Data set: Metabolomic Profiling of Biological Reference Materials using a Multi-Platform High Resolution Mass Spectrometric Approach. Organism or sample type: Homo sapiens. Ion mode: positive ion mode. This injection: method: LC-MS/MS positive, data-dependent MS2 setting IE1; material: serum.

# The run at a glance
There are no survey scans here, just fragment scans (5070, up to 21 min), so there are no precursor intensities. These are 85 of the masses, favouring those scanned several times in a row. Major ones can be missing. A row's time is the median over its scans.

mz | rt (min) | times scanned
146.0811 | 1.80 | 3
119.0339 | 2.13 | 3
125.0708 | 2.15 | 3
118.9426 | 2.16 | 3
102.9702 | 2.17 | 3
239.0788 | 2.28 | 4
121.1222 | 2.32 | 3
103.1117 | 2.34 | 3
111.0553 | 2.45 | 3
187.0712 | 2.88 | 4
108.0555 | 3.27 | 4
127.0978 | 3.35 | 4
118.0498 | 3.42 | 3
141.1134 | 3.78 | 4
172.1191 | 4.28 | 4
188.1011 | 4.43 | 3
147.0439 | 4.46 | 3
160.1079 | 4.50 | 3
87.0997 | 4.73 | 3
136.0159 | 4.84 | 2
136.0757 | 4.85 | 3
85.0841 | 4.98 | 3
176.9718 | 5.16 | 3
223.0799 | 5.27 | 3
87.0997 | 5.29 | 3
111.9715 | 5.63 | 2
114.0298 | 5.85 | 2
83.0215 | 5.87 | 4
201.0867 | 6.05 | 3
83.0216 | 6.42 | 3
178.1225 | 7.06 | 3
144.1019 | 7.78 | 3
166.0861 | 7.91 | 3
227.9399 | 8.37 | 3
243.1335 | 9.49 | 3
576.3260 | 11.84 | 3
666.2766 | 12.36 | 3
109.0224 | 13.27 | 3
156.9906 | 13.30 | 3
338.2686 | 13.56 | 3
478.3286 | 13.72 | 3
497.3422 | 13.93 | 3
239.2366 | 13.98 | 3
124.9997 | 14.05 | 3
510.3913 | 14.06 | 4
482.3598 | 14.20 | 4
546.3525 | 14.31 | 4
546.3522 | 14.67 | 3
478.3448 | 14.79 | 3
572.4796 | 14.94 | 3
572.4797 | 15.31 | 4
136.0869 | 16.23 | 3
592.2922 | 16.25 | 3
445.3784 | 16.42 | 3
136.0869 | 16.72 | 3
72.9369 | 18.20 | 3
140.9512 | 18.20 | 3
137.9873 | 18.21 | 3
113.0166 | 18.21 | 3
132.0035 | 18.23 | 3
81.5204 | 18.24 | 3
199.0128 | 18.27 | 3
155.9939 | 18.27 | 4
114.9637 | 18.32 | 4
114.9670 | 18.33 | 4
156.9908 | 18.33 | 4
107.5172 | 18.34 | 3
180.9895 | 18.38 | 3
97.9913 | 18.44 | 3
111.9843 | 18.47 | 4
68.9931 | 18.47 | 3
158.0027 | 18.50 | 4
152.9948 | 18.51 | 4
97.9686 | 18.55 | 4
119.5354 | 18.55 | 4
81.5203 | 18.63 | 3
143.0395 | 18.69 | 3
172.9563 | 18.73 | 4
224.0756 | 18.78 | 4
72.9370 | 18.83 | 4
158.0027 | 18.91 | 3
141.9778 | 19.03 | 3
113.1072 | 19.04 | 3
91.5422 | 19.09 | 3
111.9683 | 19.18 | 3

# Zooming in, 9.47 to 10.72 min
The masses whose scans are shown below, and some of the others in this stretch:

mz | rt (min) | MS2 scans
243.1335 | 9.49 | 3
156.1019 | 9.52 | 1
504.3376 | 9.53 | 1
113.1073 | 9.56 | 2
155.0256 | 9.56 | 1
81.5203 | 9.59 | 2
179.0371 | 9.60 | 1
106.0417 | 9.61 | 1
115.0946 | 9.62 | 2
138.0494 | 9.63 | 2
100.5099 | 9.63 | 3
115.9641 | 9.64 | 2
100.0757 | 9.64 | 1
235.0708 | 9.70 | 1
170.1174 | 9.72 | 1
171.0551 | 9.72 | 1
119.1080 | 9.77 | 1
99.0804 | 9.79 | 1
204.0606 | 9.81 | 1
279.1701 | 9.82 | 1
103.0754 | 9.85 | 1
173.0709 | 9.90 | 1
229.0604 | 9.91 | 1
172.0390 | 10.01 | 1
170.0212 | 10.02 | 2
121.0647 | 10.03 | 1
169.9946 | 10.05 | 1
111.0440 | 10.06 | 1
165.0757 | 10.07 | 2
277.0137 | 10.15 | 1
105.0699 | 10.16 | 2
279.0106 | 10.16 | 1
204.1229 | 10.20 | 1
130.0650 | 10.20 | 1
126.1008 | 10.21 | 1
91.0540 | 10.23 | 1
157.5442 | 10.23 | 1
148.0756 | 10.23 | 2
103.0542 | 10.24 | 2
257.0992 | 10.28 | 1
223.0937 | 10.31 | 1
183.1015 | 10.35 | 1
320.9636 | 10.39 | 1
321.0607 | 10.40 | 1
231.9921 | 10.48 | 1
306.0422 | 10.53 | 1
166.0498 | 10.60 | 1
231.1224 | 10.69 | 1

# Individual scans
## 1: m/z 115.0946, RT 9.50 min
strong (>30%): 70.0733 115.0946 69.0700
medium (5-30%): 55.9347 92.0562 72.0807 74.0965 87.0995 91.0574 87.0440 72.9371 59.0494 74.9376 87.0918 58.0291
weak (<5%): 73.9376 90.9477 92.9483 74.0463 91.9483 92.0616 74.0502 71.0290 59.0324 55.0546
Composition C6H12NO+; not identified further. The selected precursor is its M+1 isotope peak.

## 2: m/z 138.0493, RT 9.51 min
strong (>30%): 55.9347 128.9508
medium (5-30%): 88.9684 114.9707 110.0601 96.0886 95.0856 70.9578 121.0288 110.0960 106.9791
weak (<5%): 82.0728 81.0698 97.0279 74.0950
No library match. Formula: undetermined.

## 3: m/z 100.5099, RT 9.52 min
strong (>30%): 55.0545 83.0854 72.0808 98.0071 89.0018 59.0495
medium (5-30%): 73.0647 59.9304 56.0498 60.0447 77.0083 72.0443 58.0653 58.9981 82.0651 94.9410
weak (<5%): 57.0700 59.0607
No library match. Formula: undetermined.

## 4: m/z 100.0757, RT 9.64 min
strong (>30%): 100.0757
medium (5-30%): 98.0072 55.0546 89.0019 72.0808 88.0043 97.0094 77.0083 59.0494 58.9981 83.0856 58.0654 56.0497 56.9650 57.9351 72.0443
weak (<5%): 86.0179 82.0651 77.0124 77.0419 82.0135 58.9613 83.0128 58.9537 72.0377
Composition C5H10NO+; not identified further.

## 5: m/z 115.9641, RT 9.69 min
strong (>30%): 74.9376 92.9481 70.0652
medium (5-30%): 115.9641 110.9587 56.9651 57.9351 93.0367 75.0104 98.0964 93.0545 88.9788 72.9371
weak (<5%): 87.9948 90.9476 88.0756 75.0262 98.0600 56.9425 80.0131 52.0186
Likely inorganic or metal-containing ion. (p = 0.80)

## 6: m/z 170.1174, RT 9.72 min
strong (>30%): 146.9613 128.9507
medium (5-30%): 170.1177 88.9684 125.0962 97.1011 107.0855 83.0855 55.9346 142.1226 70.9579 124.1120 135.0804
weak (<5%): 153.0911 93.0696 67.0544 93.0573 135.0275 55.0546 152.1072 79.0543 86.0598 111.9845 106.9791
Composition C9H16NO2+; not identified further. Much of the strong signal is not assigned to this ion.

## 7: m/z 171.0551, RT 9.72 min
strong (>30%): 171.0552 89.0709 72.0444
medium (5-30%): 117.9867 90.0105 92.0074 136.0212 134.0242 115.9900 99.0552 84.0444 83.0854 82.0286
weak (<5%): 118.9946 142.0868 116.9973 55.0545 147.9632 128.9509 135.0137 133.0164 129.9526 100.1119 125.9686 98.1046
Composition C10H7N2O+; not identified further. Another ion of the same compound would help confirm this.

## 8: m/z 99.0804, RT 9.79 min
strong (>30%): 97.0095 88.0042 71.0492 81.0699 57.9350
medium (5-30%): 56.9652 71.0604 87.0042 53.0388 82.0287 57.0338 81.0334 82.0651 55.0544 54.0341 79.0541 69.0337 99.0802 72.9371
Ion C6H11O+, likely [M+H]+ of C6H10O; structure open.

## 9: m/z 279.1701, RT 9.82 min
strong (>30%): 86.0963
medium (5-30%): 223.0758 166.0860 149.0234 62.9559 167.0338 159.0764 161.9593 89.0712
Ion C15H23N2O3+, likely [M+H]+ of C15H22N2O3; structure open. (p = 0.94). Class: Carboxylic acids and derivatives.
Peaks: 86.0963 C5H12N+ | 89.0712 C3H9N2O+ | 149.0234 C8H5O3+ | 159.0764 C6H11N2O3+ | 166.0860 C9H12NO2+
Structure candidates for C15H22N2O3 [M+H]+, most likely first: H-Ile-Phe, CCC(C)C(N)C(=O)NC(Cc1ccccc1)C(=O)O: 0.17 | H-Leu-Phe-OH, CC(C)CC(N)C(=O)NC(Cc1ccccc1)C(=O)O: 0.06 | other: 0.77

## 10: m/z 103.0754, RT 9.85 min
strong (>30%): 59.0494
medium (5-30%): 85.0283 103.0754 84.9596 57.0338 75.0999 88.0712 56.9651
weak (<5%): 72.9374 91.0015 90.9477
Composition C5H11O2+; not identified further. Possibly formed in the source. (p = 1.00).
Peaks: 57.0338 C3H5O+ (C2H6O lost) | 59.0494 C3H7O+ (C2H4O lost) | 103.0754 precursor

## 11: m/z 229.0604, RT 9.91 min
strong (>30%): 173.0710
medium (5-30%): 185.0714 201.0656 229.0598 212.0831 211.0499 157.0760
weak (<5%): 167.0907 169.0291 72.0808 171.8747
Ion C12H9N2O3+, likely [M+H]+ of C12H8N2O3; structure open. (p = 0.84).
Peaks: 157.0760 C10H9N2+ (C2O3 lost) | 173.0710 C10H9N2O+ (C2O2 lost) | 185.0714 C11H9N2O+ (CO2 lost) | 201.0656 C11H9N2O2+ (CO lost) | 211.0499 C12H7N2O2+ (H2O lost) | 229.0598 precursor

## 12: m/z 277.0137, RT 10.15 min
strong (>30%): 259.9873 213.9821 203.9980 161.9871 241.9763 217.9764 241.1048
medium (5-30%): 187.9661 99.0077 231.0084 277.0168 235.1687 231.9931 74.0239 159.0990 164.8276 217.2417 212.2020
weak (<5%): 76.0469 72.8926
Ion C10H11Cl2N2O3+, likely [M+H]+ of C10H10Cl2N2O3; structure open. (p = 0.99). Class: Organooxygen compounds.
Peaks: 74.0239 C2H4NO2+ | 99.0077 C4H3O3+ | 161.9871 C6H6Cl2N+ | 187.9661 C7H4Cl2NO+ (C3H7NO2 lost) | 203.9980 C8H8Cl2NO+ (C2H3NO2 lost) | 213.9821 C9H6Cl2NO+ (CH5NO2 lost) | 217.9764 C8H6Cl2NO2+ (C2H5NO lost) | 231.0084 C9H9Cl2N2O+ (CH2O2 lost) | 231.9931 C9H8Cl2NO2+ (CH3NO lost) | 241.9763 C10H6Cl2NO2+ (H2O + NH3 lost) | 259.9873 C10H8Cl2NO3+ (NH3 lost) | 277.0168 precursor
Structure candidates for C10H10Cl2N2O3 [M+H]+, most likely first: Nc1cc(Cl)c(Cl)cc1C(=O)CC(N)C(=O)O (in silico): 0.06 | Nc1c(Cl)cc(Cl)cc1C(=O)CC(N)C(=O)O (in silico): 0.06 | other: 0.88

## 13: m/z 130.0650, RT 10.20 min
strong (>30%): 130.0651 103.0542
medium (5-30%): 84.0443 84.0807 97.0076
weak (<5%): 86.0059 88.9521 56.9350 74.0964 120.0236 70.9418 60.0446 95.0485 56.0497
Composition C9H8N+; not identified further. (p = 0.98).
Peaks: 103.0542 C8H7+ (HCN lost) | 130.0651 precursor

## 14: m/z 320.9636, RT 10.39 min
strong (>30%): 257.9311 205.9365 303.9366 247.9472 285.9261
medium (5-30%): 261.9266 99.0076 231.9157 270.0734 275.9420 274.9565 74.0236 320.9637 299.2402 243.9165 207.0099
Ion C10H11BrClN2O3+, likely [M+H]+ of C10H10BrClN2O3; structure open. (p = 0.98).
Peaks: 74.0236 C2H4NO2+ | 99.0076 C4H3O3+ | 205.9365 C6H6BrClN+ | 231.9157 C7H4BrClNO+ (C3H7NO2 lost) | 243.9165 C8H4BrClNO+ (C2H7NO2 lost) | 247.9472 C8H8BrClNO+ (C2H3NO2 lost) | 257.9311 C9H6BrClNO+ (CH5NO2 lost) | 261.9266 C8H6BrClNO2+ (C2H5NO lost) | 275.9420 C9H8BrClNO2+ (CH3NO lost) | 285.9261 C10H6BrClNO2+ (H2O + NH3 lost) | 303.9366 C10H8BrClNO3+ (NH3 lost) | 320.9637 precursor

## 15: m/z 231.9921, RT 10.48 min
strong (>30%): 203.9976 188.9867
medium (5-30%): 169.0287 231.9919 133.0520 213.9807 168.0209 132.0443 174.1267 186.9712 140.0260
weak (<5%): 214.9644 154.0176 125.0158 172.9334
Ion C9H8Cl2NO2+, likely [M+H]+ of C9H7Cl2NO2; structure open. (p = 0.71).
Peaks: 132.0443 C8H6NO+ (CH2Cl2O lost) | 133.0520 C8H7NO+• | 140.0260 C7H7ClN+ (C2HClO2 lost) | 168.0209 C8H7ClNO+ (CHClO lost) | 169.0287 C8H8ClNO+• | 186.9712 C8H5Cl2O+ (CH3NO lost) | 188.9867 C8H7Cl2O+ (HNCO lost) | 203.9976 C8H8Cl2NO+ (CO lost) | 231.9919 precursor
Structure candidates, most likely first: 5,7-dichloro-6-hydroxy-3,4-dihydro-2H-isoquinolin-1-one, O=C1NCCc2c1cc(Cl)c(O)c2Cl as [M+H]+: 0.15 | O=C1NCCc2cc(Cl)c(O)c(Cl)c21 as [M+H]+ (in silico): 0.06 | NC(Cc1cc(Cl)c(O)c(Cl)c1)C(=O)O as [M+H-H2O]+: 0.04 | other: 0.75

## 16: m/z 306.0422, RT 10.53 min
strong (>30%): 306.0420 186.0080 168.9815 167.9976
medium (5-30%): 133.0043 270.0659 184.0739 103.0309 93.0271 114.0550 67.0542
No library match. Formula: undetermined. Losses from the precursor: HCl to 270.0659. Low-mass fragments fit 67.0542 C5H7+.

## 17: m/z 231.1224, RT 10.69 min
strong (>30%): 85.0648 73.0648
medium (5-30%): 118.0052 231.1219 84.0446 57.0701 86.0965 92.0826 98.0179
Tentative composition C11H19O5+. (p = 0.54).
Peaks: 57.0701 C4H9+ | 73.0648 C4H9O+ | 85.0648 C5H9O+ | 231.1219 precursor

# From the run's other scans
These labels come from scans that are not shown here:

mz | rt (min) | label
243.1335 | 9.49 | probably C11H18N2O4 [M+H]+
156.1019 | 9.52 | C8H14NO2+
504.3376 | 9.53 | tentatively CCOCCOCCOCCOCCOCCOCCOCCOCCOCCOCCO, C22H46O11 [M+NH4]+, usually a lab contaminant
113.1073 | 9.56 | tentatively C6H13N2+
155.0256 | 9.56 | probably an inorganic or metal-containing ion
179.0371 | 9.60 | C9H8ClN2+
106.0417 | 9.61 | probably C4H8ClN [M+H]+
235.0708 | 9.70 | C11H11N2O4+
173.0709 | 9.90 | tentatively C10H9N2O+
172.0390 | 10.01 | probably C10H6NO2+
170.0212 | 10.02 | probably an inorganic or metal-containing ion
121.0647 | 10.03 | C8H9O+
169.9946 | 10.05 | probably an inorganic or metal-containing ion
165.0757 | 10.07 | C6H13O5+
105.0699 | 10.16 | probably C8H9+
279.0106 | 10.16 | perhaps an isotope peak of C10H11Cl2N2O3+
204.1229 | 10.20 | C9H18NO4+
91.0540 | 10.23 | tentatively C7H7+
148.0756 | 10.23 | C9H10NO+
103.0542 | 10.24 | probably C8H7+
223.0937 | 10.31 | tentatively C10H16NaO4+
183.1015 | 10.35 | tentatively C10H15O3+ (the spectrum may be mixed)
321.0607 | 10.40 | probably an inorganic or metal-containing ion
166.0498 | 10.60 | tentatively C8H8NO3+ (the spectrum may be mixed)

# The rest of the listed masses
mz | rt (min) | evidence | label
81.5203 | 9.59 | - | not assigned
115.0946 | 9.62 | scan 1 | perhaps an isotope peak of C6H12NO+
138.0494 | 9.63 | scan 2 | not assigned
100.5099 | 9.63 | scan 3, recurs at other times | not assigned (perhaps background, or a peak's tail)
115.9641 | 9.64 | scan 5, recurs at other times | probably an inorganic or metal-containing ion (perhaps background, or a peak's tail)
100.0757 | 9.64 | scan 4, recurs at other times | probably C5H10NO+ (perhaps background, or a peak's tail)
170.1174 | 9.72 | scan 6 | probably C9H16NO2+ (the spectrum may be mixed)
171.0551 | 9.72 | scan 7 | probably C10H7N2O+
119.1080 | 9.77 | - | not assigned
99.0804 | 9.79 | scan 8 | probably C6H10O [M+H]+
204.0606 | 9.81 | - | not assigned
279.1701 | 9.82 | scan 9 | probably C15H22N2O3 [M+H]+
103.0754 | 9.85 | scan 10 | C5H11O2+
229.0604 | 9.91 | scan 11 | probably C12H8N2O3 [M+H]+
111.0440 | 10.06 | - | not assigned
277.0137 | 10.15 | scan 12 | probably C10H10Cl2N2O3 [M+H]+
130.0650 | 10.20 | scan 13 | C9H8N+
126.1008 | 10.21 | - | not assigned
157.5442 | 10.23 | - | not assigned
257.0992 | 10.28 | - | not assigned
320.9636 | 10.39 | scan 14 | probably C10H10BrClN2O3 [M+H]+
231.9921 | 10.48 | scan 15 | probably C9H7Cl2NO2 [M+H]+
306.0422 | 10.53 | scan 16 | not assigned
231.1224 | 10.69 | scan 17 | tentatively C11H19O5+